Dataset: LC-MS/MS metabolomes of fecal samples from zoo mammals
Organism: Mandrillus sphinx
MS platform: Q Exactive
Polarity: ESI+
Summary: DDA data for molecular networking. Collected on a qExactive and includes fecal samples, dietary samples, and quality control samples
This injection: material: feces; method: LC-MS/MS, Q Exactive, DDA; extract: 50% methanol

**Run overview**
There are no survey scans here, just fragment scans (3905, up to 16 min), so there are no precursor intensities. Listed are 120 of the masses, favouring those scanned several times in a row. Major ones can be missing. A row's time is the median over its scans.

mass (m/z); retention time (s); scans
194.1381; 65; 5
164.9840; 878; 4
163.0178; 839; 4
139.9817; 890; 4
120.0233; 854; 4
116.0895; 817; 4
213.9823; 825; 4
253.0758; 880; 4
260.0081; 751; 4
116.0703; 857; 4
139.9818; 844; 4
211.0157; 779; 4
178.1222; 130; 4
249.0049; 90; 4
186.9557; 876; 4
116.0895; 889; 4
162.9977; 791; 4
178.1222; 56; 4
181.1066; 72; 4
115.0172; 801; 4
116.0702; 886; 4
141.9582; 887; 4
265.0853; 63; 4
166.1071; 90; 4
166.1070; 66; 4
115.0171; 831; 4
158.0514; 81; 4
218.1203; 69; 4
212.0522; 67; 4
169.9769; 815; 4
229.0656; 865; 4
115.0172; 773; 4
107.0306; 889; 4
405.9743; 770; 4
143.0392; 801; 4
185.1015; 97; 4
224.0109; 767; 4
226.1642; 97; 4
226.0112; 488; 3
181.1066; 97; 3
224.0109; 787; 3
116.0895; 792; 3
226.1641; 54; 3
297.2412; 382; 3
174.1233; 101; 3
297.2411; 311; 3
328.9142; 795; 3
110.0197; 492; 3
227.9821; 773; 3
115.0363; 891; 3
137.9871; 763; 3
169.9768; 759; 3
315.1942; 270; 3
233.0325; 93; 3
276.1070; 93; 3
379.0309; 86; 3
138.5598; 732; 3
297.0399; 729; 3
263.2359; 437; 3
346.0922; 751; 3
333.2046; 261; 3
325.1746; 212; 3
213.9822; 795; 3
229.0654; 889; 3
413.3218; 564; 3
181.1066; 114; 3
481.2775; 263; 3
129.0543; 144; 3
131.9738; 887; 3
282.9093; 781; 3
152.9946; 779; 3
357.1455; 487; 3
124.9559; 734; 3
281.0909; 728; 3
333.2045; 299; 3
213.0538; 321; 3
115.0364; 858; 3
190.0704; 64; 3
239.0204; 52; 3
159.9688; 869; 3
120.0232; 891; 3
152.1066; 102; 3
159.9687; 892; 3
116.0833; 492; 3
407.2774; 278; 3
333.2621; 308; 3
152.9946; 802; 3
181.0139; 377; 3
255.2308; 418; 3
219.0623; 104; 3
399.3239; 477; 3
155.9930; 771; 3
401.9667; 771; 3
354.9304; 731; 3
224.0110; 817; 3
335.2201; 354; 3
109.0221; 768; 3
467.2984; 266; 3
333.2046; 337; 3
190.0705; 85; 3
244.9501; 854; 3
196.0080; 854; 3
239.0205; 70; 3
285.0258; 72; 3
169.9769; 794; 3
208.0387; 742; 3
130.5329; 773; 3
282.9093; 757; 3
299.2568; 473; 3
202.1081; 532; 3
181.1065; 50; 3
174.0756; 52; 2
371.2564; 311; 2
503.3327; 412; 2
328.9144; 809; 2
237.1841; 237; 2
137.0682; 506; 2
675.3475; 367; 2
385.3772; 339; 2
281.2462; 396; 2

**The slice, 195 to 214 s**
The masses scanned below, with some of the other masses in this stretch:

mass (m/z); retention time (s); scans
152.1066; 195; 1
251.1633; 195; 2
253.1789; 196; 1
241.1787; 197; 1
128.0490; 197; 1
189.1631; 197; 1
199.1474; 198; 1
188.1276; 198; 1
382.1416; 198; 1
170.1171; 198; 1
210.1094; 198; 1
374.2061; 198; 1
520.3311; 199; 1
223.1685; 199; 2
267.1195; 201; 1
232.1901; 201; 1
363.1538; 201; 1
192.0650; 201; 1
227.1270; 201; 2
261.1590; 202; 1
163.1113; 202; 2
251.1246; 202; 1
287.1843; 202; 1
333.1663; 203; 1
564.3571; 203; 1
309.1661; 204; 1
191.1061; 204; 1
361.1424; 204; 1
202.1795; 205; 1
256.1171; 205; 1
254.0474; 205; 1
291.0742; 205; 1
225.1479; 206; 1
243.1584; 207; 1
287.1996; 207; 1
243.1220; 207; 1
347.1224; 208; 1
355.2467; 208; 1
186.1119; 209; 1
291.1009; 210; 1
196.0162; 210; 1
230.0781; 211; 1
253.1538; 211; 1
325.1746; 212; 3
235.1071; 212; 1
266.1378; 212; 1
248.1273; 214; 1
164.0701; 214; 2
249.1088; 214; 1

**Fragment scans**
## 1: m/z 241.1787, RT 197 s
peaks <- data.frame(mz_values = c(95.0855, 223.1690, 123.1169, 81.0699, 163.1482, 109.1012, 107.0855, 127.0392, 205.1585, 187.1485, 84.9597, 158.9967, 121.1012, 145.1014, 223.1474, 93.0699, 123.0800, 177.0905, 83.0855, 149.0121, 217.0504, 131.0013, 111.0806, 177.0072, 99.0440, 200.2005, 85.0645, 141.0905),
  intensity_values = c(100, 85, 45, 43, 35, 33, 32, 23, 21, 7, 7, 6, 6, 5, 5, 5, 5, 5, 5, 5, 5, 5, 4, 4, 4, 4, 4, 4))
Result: Composition C14H25O3+; not identified further. Estimated probability 0.99.
Peak formulas, by exact mass: 81.0699: C6H9+ (C8H16O3 lost) | 83.0855: C6H11+ (C8H14O3 lost) | 93.0699: C7H9+ (C7H16O3 lost) | 95.0855: C7H11+ (C7H14O3 lost) | 99.0440: C5H7O2+ (C9H18O lost) | 107.0855: C8H11+ (C6H14O3 lost) | 109.1012: C8H13+ (C6H12O3 lost) | 111.0806: C7H11O+ (C7H14O2 lost) | 121.1012: C9H13+ (C5H12O3 lost) | 123.0800: C8H11O+ (C6H14O2 lost) | 123.1169: C9H15+ (C5H10O3 lost) | 127.0392: C6H7O3+ (C8H18 lost) | 145.1014: C11H13+ | 163.1482: C12H19+ (C2H6O3 lost) | 187.1485: C14H19+ (3 H2O lost) | 205.1585: C14H21O+ (2 H2O lost) | 223.1690: C14H23O2+ (H2O lost)

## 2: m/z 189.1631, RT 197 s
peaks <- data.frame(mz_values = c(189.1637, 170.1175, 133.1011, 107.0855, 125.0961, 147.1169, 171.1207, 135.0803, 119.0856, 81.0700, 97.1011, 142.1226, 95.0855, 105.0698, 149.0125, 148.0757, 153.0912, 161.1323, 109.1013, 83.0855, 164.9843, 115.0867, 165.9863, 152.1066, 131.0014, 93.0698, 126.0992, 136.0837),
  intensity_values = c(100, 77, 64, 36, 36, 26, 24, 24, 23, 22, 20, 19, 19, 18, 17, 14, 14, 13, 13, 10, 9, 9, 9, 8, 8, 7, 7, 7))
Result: Composition C14H21+; not identified further.

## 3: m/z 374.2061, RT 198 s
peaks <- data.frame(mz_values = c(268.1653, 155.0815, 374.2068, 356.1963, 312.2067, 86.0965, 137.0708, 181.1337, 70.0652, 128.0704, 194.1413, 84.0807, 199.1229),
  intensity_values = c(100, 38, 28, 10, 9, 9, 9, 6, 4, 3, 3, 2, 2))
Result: Best ion formula, uncertain: C20H28N3O4+. Another ion of the same compound would help confirm this. Estimated probability 0.78.
Peak formulas, by exact mass: 86.0965: C5H12N+ | 137.0708: C7H9N2O+ | 155.0815: C7H11N2O2+ | 181.1337: C10H17N2O+ (C10H11NO3 lost) | 268.1653: C13H22N3O3+ (C7H6O lost) | 312.2067: C19H26N3O+ (CH2O3 lost) | 356.1963: C20H26N3O3+ (H2O lost) | 374.2068: C20H28N3O4+ (precursor)

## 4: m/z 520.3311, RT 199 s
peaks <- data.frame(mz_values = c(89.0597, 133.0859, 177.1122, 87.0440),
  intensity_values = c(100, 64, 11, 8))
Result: Putatively undecaethylene glycol (C22H46O12, [M+NH4]+): OCCOCCOCCOCCOCCOCCOCCOCCOCCOCCOCCO No standard was run, so an isomer is possible.
Peak formulas, by exact mass: 87.0440: C4H7O2+ | 89.0597: C4H9O2+ | 133.0859: C6H13O3+ | 177.1122: C8H17O4+

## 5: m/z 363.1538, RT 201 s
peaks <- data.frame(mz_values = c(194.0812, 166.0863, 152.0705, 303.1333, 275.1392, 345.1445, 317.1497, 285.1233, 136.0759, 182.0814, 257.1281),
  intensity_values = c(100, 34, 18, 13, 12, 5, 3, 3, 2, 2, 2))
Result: Best ion formula, uncertain: C18H23N2O6+. Estimated probability 0.50.
Peak formulas, by exact mass: 152.0705: C8H10NO2+ | 166.0863: C9H12NO2+ (C9H11NO4 lost) | 194.0812: C10H12NO3+ (C8H11NO3 lost) | 275.1392: C15H19N2O3+ (C3H4O3 lost) | 303.1333: C16H19N2O4+ (C2H4O2 lost) | 345.1445: C18H21N2O5+ (H2O lost)

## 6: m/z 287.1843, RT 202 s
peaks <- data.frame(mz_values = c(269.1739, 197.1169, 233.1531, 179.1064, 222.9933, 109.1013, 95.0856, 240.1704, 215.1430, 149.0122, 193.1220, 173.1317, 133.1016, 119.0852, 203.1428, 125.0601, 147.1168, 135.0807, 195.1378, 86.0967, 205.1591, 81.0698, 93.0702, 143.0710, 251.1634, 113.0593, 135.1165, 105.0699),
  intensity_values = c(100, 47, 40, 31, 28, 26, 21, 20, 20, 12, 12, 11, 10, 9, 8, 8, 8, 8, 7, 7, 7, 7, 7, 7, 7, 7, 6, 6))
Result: Ion C15H27O5+, likely [M+H]+ of C15H26O5; structure open. Estimated probability 0.90.
Peak formulas, by exact mass: 81.0698: C6H9+ | 93.0702: C7H9+ (C8H18O5 lost) | 95.0856: C7H11+ (C8H16O5 lost) | 105.0699: C8H9+ | 109.1013: C8H13+ (C7H14O5 lost) | 113.0593: C6H9O2+ (C9H18O3 lost) | 119.0852: C9H11+ | 125.0601: C7H9O2+ (C8H18O3 lost) | 133.1016: C10H13+ | 135.0807: C9H11O+ | 135.1165: C10H15+ (C5H12O5 lost) | 143.0710: C7H11O3+ (C8H16O2 lost) | 147.1168: C11H15+ | 173.1317: C13H17+ | 193.1220: C12H17O2+ | 195.1378: C12H19O2+ (C3H8O3 lost) | 197.1169: C11H17O3+ (C4H10O2 lost) | 203.1428: C14H19O+ | 205.1591: C14H21O+ | 215.1430: C15H19O+ | 233.1531: C15H21O2+ (3 H2O lost) | 251.1634: C15H23O3+ (2 H2O lost) | 269.1739: C15H25O4+ (H2O lost)

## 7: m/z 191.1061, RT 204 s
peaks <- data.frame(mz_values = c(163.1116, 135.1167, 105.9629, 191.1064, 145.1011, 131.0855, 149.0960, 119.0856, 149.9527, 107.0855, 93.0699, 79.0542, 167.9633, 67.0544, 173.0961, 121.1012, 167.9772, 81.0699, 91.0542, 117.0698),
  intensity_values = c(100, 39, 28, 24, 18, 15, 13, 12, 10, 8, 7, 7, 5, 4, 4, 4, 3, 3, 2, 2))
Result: Composition C12H15O2+; not identified further. Estimated probability 1.00.
Peak formulas, by exact mass: 67.0544: C5H7+ (C7H8O2 lost) | 79.0542: C6H7+ (C6H8O2 lost) | 93.0699: C7H9+ (C5H6O2 lost) | 107.0855: C8H11+ (C4H4O2 lost) | 119.0856: C9H11+ (C3H4O2 lost) | 131.0855: C10H11+ (C2H4O2 lost) | 135.1167: C10H15+ (C2O2 lost) | 145.1011: C11H13+ (CH2O2 lost) | 149.0960: C10H13O+ (C2H2O lost) | 163.1116: C11H15O+ (CO lost) | 191.1064: C12H15O2+ (precursor)

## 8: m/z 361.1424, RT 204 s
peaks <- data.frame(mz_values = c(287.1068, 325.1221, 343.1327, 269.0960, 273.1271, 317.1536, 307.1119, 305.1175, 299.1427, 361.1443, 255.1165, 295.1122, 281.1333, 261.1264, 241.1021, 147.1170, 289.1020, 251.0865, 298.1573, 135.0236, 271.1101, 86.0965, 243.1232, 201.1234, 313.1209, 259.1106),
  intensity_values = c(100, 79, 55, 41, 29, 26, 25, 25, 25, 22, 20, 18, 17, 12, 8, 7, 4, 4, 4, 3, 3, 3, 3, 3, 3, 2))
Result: Best ion formula, uncertain: C23H21O4+. Estimated probability 0.85.
Peak formulas, by exact mass: 147.1170: C11H15+ | 255.1165: C20H15+ (C3H6O4 lost) | 261.1264: C19H17O+ (C4H4O3 lost) | 269.0960: C20H13O+ (C3H8O3 lost) | 273.1271: C20H17O+ (C3H4O3 lost) | 281.1333: C22H17+ (CH4O4 lost) | 287.1068: C20H15O2+ (C3H6O2 lost) | 295.1122: C22H15O+ | 299.1427: C22H19O+ (CH2O3 lost) | 305.1175: C20H17O3+ (C3H4O lost) | 307.1119: C23H15O+ (3 H2O lost) | 317.1536: C22H21O2+ (CO2 lost) | 325.1221: C23H17O2+ (2 H2O lost) | 343.1327: C23H19O3+ (H2O lost) | 361.1443: C23H21O4+ (precursor)

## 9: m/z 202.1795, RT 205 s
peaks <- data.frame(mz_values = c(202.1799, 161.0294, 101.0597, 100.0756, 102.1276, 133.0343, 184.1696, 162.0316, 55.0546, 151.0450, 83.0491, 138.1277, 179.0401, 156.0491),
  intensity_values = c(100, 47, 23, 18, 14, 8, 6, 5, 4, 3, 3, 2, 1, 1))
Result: Composition C11H24NO2+; not identified further. Estimated probability 0.96.
Peak formulas, by exact mass: 55.0546: C4H7+ (C7H17NO2 lost) | 83.0491: C5H7O+ | 100.0756: C5H10NO+ (C6H14O lost) | 101.0597: C5H9O2+ (C6H15N lost) | 102.1276: C6H16N+ (C5H8O2 lost) | 138.1277: C9H16N+ | 184.1696: C11H22NO+ (H2O lost) | 202.1799: C11H24NO2+ (precursor)

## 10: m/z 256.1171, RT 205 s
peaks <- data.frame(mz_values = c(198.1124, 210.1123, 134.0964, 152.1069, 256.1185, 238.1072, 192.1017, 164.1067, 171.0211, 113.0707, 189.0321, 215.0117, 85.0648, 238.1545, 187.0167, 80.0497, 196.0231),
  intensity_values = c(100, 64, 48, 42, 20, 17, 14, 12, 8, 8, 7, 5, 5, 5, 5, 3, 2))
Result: Ion C12H18NO5+, likely [M+H]+ of C12H17NO5; structure open. Estimated probability 0.96.
Peak formulas, by exact mass: 85.0648: C5H9O+ (C7H9NO4 lost) | 134.0964: C9H12N+ (C3H6O5 lost) | 152.1069: C9H14NO+ (C3H4O4 lost) | 164.1067: C10H14NO+ (C2H4O4 lost) | 192.1017: C11H14NO2+ (CH2O2 + H2O lost) | 198.1124: C10H16NO3+ (C2H2O2 lost) | 210.1123: C11H16NO3+ (CH2O2 lost) | 238.1072: C12H16NO4+ (H2O lost) | 256.1185: C12H18NO5+ (precursor)

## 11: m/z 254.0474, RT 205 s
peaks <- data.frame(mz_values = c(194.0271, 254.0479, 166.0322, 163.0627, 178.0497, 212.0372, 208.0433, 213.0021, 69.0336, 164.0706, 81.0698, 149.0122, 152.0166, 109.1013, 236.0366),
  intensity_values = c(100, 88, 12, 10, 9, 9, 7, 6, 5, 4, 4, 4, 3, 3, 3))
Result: Ion C11H12NO4S+, likely [M+H]+ of C11H11NO4S; structure open. Estimated probability 0.73.
Peak formulas, by exact mass: 69.0336: C4H5O+ (C7H7NO3S lost) | 81.0698: C6H9+ (C5H3NO4S lost) | 163.0627: C9H9NO2+• | 164.0706: C9H10NO2+ (C2H2O2S lost) | 166.0322: C8H8NOS+ (C3H4O3 lost) | 178.0497: C9H8NO3+ (C2H4OS lost) | 194.0271: C9H8NO2S+ (C2H4O2 lost) | 208.0433: C10H10NO2S+ (CH2O2 lost) | 212.0372: C9H10NO3S+ (C2H2O lost) | 254.0479: C11H12NO4S+ (precursor)

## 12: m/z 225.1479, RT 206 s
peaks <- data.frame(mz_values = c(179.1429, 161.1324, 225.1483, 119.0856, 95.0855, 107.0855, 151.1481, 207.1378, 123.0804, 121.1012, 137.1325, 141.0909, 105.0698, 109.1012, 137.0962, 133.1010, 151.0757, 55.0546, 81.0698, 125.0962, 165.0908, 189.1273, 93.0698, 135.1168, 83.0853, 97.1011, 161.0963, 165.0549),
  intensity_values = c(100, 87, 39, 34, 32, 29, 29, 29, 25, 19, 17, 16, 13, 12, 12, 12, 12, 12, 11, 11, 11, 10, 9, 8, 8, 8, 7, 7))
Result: Ion C13H21O3+, likely [M+H]+ of C13H20O3; structure open. Estimated probability 0.70.
Peak formulas, by exact mass: 55.0546: C4H7+ (C9H14O3 lost) | 81.0698: C6H9+ (C7H12O3 lost) | 83.0853: C6H11+ (C7H10O3 lost) | 93.0698: C7H9+ (C6H12O3 lost) | 95.0855: C7H11+ (C6H10O3 lost) | 97.1011: C7H13+ (C6H8O3 lost) | 105.0698: C8H9+ (C5H12O3 lost) | 107.0855: C8H11+ (C5H10O3 lost) | 109.1012: C8H13+ (C5H8O3 lost) | 119.0856: C9H11+ (C4H10O3 lost) | 121.1012: C9H13+ (C4H8O3 lost) | 123.0804: C8H11O+ (C5H10O2 lost) | 125.0962: C8H13O+ (C5H8O2 lost) | 133.1010: C10H13+ (C3H8O3 lost) | 135.1168: C10H15+ (C3H6O3 lost) | 137.0962: C9H13O+ (C4H8O2 lost) | 137.1325: C10H17+ (C3H4O3 lost) | 141.0909: C8H13O2+ (C5H8O lost) | 151.0757: C9H11O2+ (C4H10O lost) | 151.1481: C11H19+ (C2H2O3 lost) | 161.0963: C11H13O+ | 161.1324: C12H17+ (CH2O2 + H2O lost) | 165.0908: C10H13O2+ (C3H8O lost) | 179.1429: C12H19O+ (CH2O2 lost) | 189.1273: C13H17O+ (2 H2O lost) | 207.1378: C13H19O2+ (H2O lost) | 225.1483: C13H21O3+ (precursor)

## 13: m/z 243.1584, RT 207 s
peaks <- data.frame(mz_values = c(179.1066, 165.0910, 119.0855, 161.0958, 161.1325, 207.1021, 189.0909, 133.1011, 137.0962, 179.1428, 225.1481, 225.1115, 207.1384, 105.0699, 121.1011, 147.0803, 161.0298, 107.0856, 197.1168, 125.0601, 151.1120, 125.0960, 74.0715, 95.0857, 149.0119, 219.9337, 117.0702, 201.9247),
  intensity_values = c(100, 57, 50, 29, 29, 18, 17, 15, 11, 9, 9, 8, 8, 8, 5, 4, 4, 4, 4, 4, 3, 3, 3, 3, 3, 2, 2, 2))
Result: Ion C13H23O4+, likely [M+H]+ of C13H22O4; structure open. Estimated probability 0.93.
Peak formulas, by exact mass: 105.0699: C8H9+ | 107.0856: C8H11+ (C5H12O4 lost) | 119.0855: C9H11+ | 121.1011: C9H13+ (C4H10O4 lost) | 133.1011: C10H13+ | 137.0962: C9H13O+ (C4H10O3 lost) | 147.0803: C10H11O+ | 161.0958: C11H13O+ | 161.1325: C12H17+ | 165.0910: C10H13O2+ | 179.1066: C11H15O2+ | 179.1428: C12H19O+ (CH2O2 + H2O lost) | 207.1384: C13H19O2+ (2 H2O lost) | 225.1481: C13H21O3+ (H2O lost)

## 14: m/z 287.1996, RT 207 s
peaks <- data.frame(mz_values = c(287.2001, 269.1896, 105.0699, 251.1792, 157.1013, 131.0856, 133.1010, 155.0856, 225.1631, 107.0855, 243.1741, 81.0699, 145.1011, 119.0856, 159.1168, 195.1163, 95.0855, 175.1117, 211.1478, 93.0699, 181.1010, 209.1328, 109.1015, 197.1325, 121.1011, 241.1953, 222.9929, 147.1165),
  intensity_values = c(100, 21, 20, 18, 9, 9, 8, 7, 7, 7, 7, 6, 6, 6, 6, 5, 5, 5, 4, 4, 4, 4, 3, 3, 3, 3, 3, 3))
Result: Composition C19H27O2+; not identified further. Estimated probability 1.00.
Peak formulas, by exact mass: 81.0699: C6H9+ | 93.0699: C7H9+ (C12H18O2 lost) | 95.0855: C7H11+ (C12H16O2 lost) | 105.0699: C8H9+ (C11H18O2 lost) | 107.0855: C8H11+ (C11H16O2 lost) | 109.1015: C8H13+ (C11H14O2 lost) | 119.0856: C9H11+ (C10H16O2 lost) | 121.1011: C9H13+ (C10H14O2 lost) | 131.0856: C10H11+ (C9H16O2 lost) | 133.1010: C10H13+ (C9H14O2 lost) | 145.1011: C11H13+ (C8H14O2 lost) | 147.1165: C11H15+ (C8H12O2 lost) | 155.0856: C12H11+ (C7H16O2 lost) | 157.1013: C12H13+ (C7H14O2 lost) | 159.1168: C12H15+ (C7H12O2 lost) | 175.1117: C12H15O+ (C7H12O lost) | 197.1325: C15H17+ (C4H10O2 lost) | 209.1328: C16H17+ | 211.1478: C16H19+ (C3H8O2 lost) | 225.1631: C17H21+ (C2H6O2 lost) | 241.1953: C18H25+ (CH2O2 lost) | 243.1741: C17H23O+ (C2H4O lost) | 251.1792: C19H23+ (2 H2O lost) | 269.1896: C19H25O+ (H2O lost) | 287.2001: C19H27O2+ (precursor)

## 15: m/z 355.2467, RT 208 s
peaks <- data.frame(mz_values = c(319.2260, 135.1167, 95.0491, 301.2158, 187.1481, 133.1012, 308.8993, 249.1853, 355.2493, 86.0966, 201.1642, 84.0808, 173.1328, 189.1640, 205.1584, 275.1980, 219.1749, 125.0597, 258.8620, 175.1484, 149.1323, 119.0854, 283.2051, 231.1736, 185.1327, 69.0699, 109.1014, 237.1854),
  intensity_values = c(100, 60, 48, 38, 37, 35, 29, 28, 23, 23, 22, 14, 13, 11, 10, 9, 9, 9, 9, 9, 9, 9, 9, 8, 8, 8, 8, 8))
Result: Mass differences fit 2 H2O to 319.2260, 3 H2O to 301.2158. Small ions: 173.1328 C13H17+, 149.1323 C11H17+, 135.1167 C10H15+, 133.1012 C10H13+, 125.0597 C7H9O2+, 119.0854 C9H11+, 109.1014 C8H13+, 95.0491 C6H7O+, 86.0966 C5H12N+, 84.0808 C5H10N+, 69.0699 C5H9+. Possible markers: 86.0966 (leucine or isoleucine immonium).

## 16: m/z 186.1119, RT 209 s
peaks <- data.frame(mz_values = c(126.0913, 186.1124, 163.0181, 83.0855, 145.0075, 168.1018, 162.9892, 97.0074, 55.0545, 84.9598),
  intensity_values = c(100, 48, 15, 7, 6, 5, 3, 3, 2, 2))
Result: Ion C9H16NO3+, likely [M+H]+ of C9H15NO3; structure open. Estimated probability 0.92.
Peak formulas, by exact mass: 83.0855: C6H11+ (C3H5NO3 lost) | 126.0913: C7H12NO+ (C2H4O2 lost) | 168.1018: C9H14NO2+ (H2O lost) | 186.1124: C9H16NO3+ (precursor)

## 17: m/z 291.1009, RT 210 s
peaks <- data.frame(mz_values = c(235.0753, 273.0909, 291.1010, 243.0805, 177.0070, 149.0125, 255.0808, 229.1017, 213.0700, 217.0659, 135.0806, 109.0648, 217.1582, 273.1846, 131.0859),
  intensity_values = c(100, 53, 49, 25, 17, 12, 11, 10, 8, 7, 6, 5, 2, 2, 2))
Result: Mass differences fit H2O to 273.0909, 2 H2O to 255.0808. Formula candidates: C19H15O3+ 0.89. Under C19H15O3+: fragment formulas: 273.0909 C19H13O2+, 255.0808 C19H11O+, 243.0805 C18H11O+, 235.0753 C16H11O2+, 229.1017 C18H13+, 213.0700 C17H9+, 109.0648 C7H9O+.

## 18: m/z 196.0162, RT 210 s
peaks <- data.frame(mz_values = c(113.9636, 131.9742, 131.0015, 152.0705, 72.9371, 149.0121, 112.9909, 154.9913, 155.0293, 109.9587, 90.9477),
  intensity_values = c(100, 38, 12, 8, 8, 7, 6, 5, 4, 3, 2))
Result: Likely iron adduct ion: FeC6H10N3O+. Estimated probability 0.86.

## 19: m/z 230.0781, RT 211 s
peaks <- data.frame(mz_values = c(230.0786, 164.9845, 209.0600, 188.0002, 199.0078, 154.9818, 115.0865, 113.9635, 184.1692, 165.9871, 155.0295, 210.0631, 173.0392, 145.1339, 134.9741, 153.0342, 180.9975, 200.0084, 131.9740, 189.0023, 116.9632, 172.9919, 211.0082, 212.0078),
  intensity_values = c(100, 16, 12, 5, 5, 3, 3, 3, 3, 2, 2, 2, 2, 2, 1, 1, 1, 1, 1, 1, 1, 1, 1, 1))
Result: Small ions: 115.0865 C5H11N2O+.

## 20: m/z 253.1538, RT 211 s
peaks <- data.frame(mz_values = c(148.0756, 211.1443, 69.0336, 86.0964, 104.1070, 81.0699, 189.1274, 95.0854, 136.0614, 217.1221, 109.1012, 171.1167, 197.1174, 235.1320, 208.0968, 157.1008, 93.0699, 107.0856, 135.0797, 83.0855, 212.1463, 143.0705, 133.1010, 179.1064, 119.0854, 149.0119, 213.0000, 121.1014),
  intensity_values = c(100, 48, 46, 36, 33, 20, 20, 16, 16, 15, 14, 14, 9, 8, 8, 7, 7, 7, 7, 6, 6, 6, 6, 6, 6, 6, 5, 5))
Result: Best ion formula, uncertain: C13H21N2O3+. The call may need more than this one scan. Estimated probability 0.59.
Chance of each structure for C13H20N2O3 [M+H]+: NCCCCNC(Cc1ccc(O)cc1)C(=O)O, p=0.15 | N-(4-aminobutyl)-3-(3,4-dihydroxyphenyl)propanimidic acid, NCCCCNC(=O)CCc1ccc(O)c(O)c1, p=0.04 | other, p=0.81
Peak formulas, by exact mass: 69.0336: C4H5O+ (C9H16N2O2 lost) | 81.0699: C6H9+ (C7H12N2O3 lost) | 83.0855: C6H11+ (C7H10N2O3 lost) | 86.0964: C5H12N+ (C8H9NO3 lost) | 93.0699: C7H9+ (C6H12N2O3 lost) | 95.0854: C7H11+ (C6H10N2O3 lost) | 104.1070: C5H14NO+ (C8H7NO2 lost) | 107.0856: C8H11+ (C5H10N2O3 lost) | 109.1012: C8H13+ (C5H8N2O3 lost) | 119.0854: C9H11+ (C4H10N2O3 lost) | 121.1014: C9H13+ (C4H8N2O3 lost) | 133.1010: C10H13+ (C3H8N2O3 lost) | 135.0797: C9H11O+ (C4H10N2O2 lost) | 143.0705: C7H11O3+ (C6H10N2 lost) | 148.0756: C9H10NO+ (C4H11NO2 lost) | 157.1008: C12H13+ | 179.1064: C11H15O2+ (C2H6N2O lost) | 197.1174: C11H17O3+ (C2H4N2 lost) | 208.0968: C11H14NO3+ (C2H7N lost) | 211.1443: C11H19N2O2+ (C2H2O lost)

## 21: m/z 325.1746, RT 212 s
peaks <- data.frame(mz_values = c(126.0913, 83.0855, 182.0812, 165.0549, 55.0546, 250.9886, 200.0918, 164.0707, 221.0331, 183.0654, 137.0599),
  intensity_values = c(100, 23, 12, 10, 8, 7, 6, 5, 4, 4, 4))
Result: Best ion formula, uncertain: C16H25N2O5+. Estimated probability 0.58.
Peak formulas, by exact mass: 55.0546: C4H7+ | 83.0855: C6H11+ | 126.0913: C7H12NO+ (C9H13NO4 lost) | 164.0707: C9H10NO2+ (C7H15NO3 lost) | 165.0549: C9H9O3+ (C7H16N2O2 lost) | 182.0812: C9H12NO3+ (C7H13NO2 lost) | 183.0654: C9H11O4+ (C7H14N2O lost) | 200.0918: C9H14NO4+ (C7H11NO lost)

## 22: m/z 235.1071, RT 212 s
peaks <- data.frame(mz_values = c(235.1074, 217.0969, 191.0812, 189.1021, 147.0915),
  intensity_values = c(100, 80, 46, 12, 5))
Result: [M+H]+ of C12H14N2O3; best candidate, uncertain: 4-(2-hydroxyethyl)-6,7-dimethyl-1H-quinoxaline-2,3-dione, Cc1cc2[nH]c(=O)c(=O)n(CCO)c2cc1C. Estimated probability 0.56.
Chance of each structure for C12H14N2O3 [M+H]+: 4-(2-hydroxyethyl)-6,7-dimethyl-1H-quinoxaline-2,3-dione, Cc1cc2[nH]c(=O)c(=O)n(CCO)c2cc1C, p=0.56 | other, p=0.44
Peak formulas, by exact mass: 147.0915: C9H11N2+ (C3H4O3 lost) | 189.1021: C11H13N2O+ (CH2O2 lost) | 191.0812: C10H11N2O2+ (C2H4O lost) | 217.0969: C12H13N2O2+ (H2O lost) | 235.1074: C12H15N2O3+ (precursor)

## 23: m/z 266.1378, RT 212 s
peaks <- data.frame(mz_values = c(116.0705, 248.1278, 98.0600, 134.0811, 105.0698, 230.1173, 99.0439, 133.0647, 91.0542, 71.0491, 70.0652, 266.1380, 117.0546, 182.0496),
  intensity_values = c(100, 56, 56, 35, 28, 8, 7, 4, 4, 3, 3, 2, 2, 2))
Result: Composition C14H20NO4+; not identified further. A better scan would help confirm this. Estimated probability 0.97.
Peak formulas, by exact mass: 98.0600: C5H8NO+ (C9H12O3 lost) | 99.0439: C5H7O2+ (C9H13NO2 lost) | 105.0698: C8H9+ (C6H11NO4 lost) | 116.0705: C5H10NO2+ (C9H10O2 lost) | 133.0647: C9H9O+ (C5H11NO3 lost) | 134.0811: C5H12NO3+ (C9H8O lost) | 230.1173: C14H16NO2+ (2 H2O lost) | 248.1278: C14H18NO3+ (H2O lost) | 266.1380: C14H20NO4+ (precursor)

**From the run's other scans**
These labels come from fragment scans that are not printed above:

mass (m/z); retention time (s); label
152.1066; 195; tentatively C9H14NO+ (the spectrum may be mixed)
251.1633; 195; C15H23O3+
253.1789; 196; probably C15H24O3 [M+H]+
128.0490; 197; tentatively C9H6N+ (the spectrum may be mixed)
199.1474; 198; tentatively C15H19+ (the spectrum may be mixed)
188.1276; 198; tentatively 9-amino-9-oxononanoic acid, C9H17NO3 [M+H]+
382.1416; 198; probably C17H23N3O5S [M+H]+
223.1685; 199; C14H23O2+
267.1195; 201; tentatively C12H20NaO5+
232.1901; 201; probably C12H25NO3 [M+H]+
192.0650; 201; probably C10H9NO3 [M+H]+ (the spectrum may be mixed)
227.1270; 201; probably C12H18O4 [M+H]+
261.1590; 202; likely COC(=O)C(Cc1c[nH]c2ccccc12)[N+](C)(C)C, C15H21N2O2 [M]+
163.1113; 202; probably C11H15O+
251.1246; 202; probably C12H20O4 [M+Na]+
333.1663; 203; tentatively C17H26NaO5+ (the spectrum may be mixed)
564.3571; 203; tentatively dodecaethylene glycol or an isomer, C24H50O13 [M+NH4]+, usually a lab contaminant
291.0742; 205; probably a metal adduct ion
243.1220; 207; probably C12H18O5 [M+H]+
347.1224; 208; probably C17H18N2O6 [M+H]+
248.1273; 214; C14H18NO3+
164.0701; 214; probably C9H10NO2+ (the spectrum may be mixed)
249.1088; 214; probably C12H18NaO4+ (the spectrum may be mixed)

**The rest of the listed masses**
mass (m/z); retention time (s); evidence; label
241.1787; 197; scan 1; C14H25O3+
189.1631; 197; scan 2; probably C14H21+
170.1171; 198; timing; probably [M+H-H2O]+ of the molecule that gives 188.1276 (tentatively 9-amino-9-oxononanoic acid)
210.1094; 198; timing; probably [M+Na]+ of the molecule that gives 188.1276 (tentatively 9-amino-9-oxononanoic acid)
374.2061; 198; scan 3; tentatively C20H28N3O4+
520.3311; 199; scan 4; putatively undecaethylene glycol, C22H46O12 [M+NH4]+, usually a lab contaminant
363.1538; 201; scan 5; tentatively C18H23N2O6+
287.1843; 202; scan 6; probably C15H26O5 [M+H]+
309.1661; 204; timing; probably [M+Na]+ of the molecule that gives 287.1843 (C15H26O5)
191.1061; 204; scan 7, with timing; probably [M+H-2H2O]+ of the molecule that gives 227.1270 (C12H18O4)
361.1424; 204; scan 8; tentatively C23H21O4+
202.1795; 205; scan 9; C11H24NO2+
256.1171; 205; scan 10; probably C12H17NO5 [M+H]+
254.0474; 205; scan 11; probably C11H11NO4S [M+H]+
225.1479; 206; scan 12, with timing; probably [M+H-H2O]+ of the molecule that gives 243.1584 (C13H22O4)
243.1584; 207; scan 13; probably C13H22O4 [M+H]+
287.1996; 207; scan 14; C19H27O2+
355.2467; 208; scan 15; unknown
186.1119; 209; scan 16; probably C9H15NO3 [M+H]+
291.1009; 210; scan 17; unknown
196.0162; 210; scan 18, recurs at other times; probably an iron adduct ion (perhaps background, or a peak's tail)
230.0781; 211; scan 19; unknown
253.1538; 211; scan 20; tentatively C13H21N2O3+
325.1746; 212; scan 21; tentatively C16H25N2O5+
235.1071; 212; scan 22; tentatively 4-(2-hydroxyethyl)-6,7-dimethyl-1H-quinoxaline-2,3-dione, C12H14N2O3 [M+H]+
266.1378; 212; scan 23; probably C14H20NO4+

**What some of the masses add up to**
- At 198 s, 3 masses probably come from one molecule, tentatively 9-amino-9-oxononanoic acid (C9H17NO3): 188.1276 [M+H]+, 210.1094 [M+Na]+ and 170.1171 [M+H-H2O]+.
- At 201 s, 2 masses probably come from one molecule, C12H18O4: 227.1270 [M+H]+ and 191.1061 [M+H-2H2O]+.
- At 202 s, 2 masses probably come from one molecule, C15H26O5: 287.1843 [M+H]+ and 309.1661 [M+Na]+.
- At 207 s, 2 masses probably come from one molecule, C13H22O4: 243.1584 [M+H]+ and 225.1479 [M+H-H2O]+.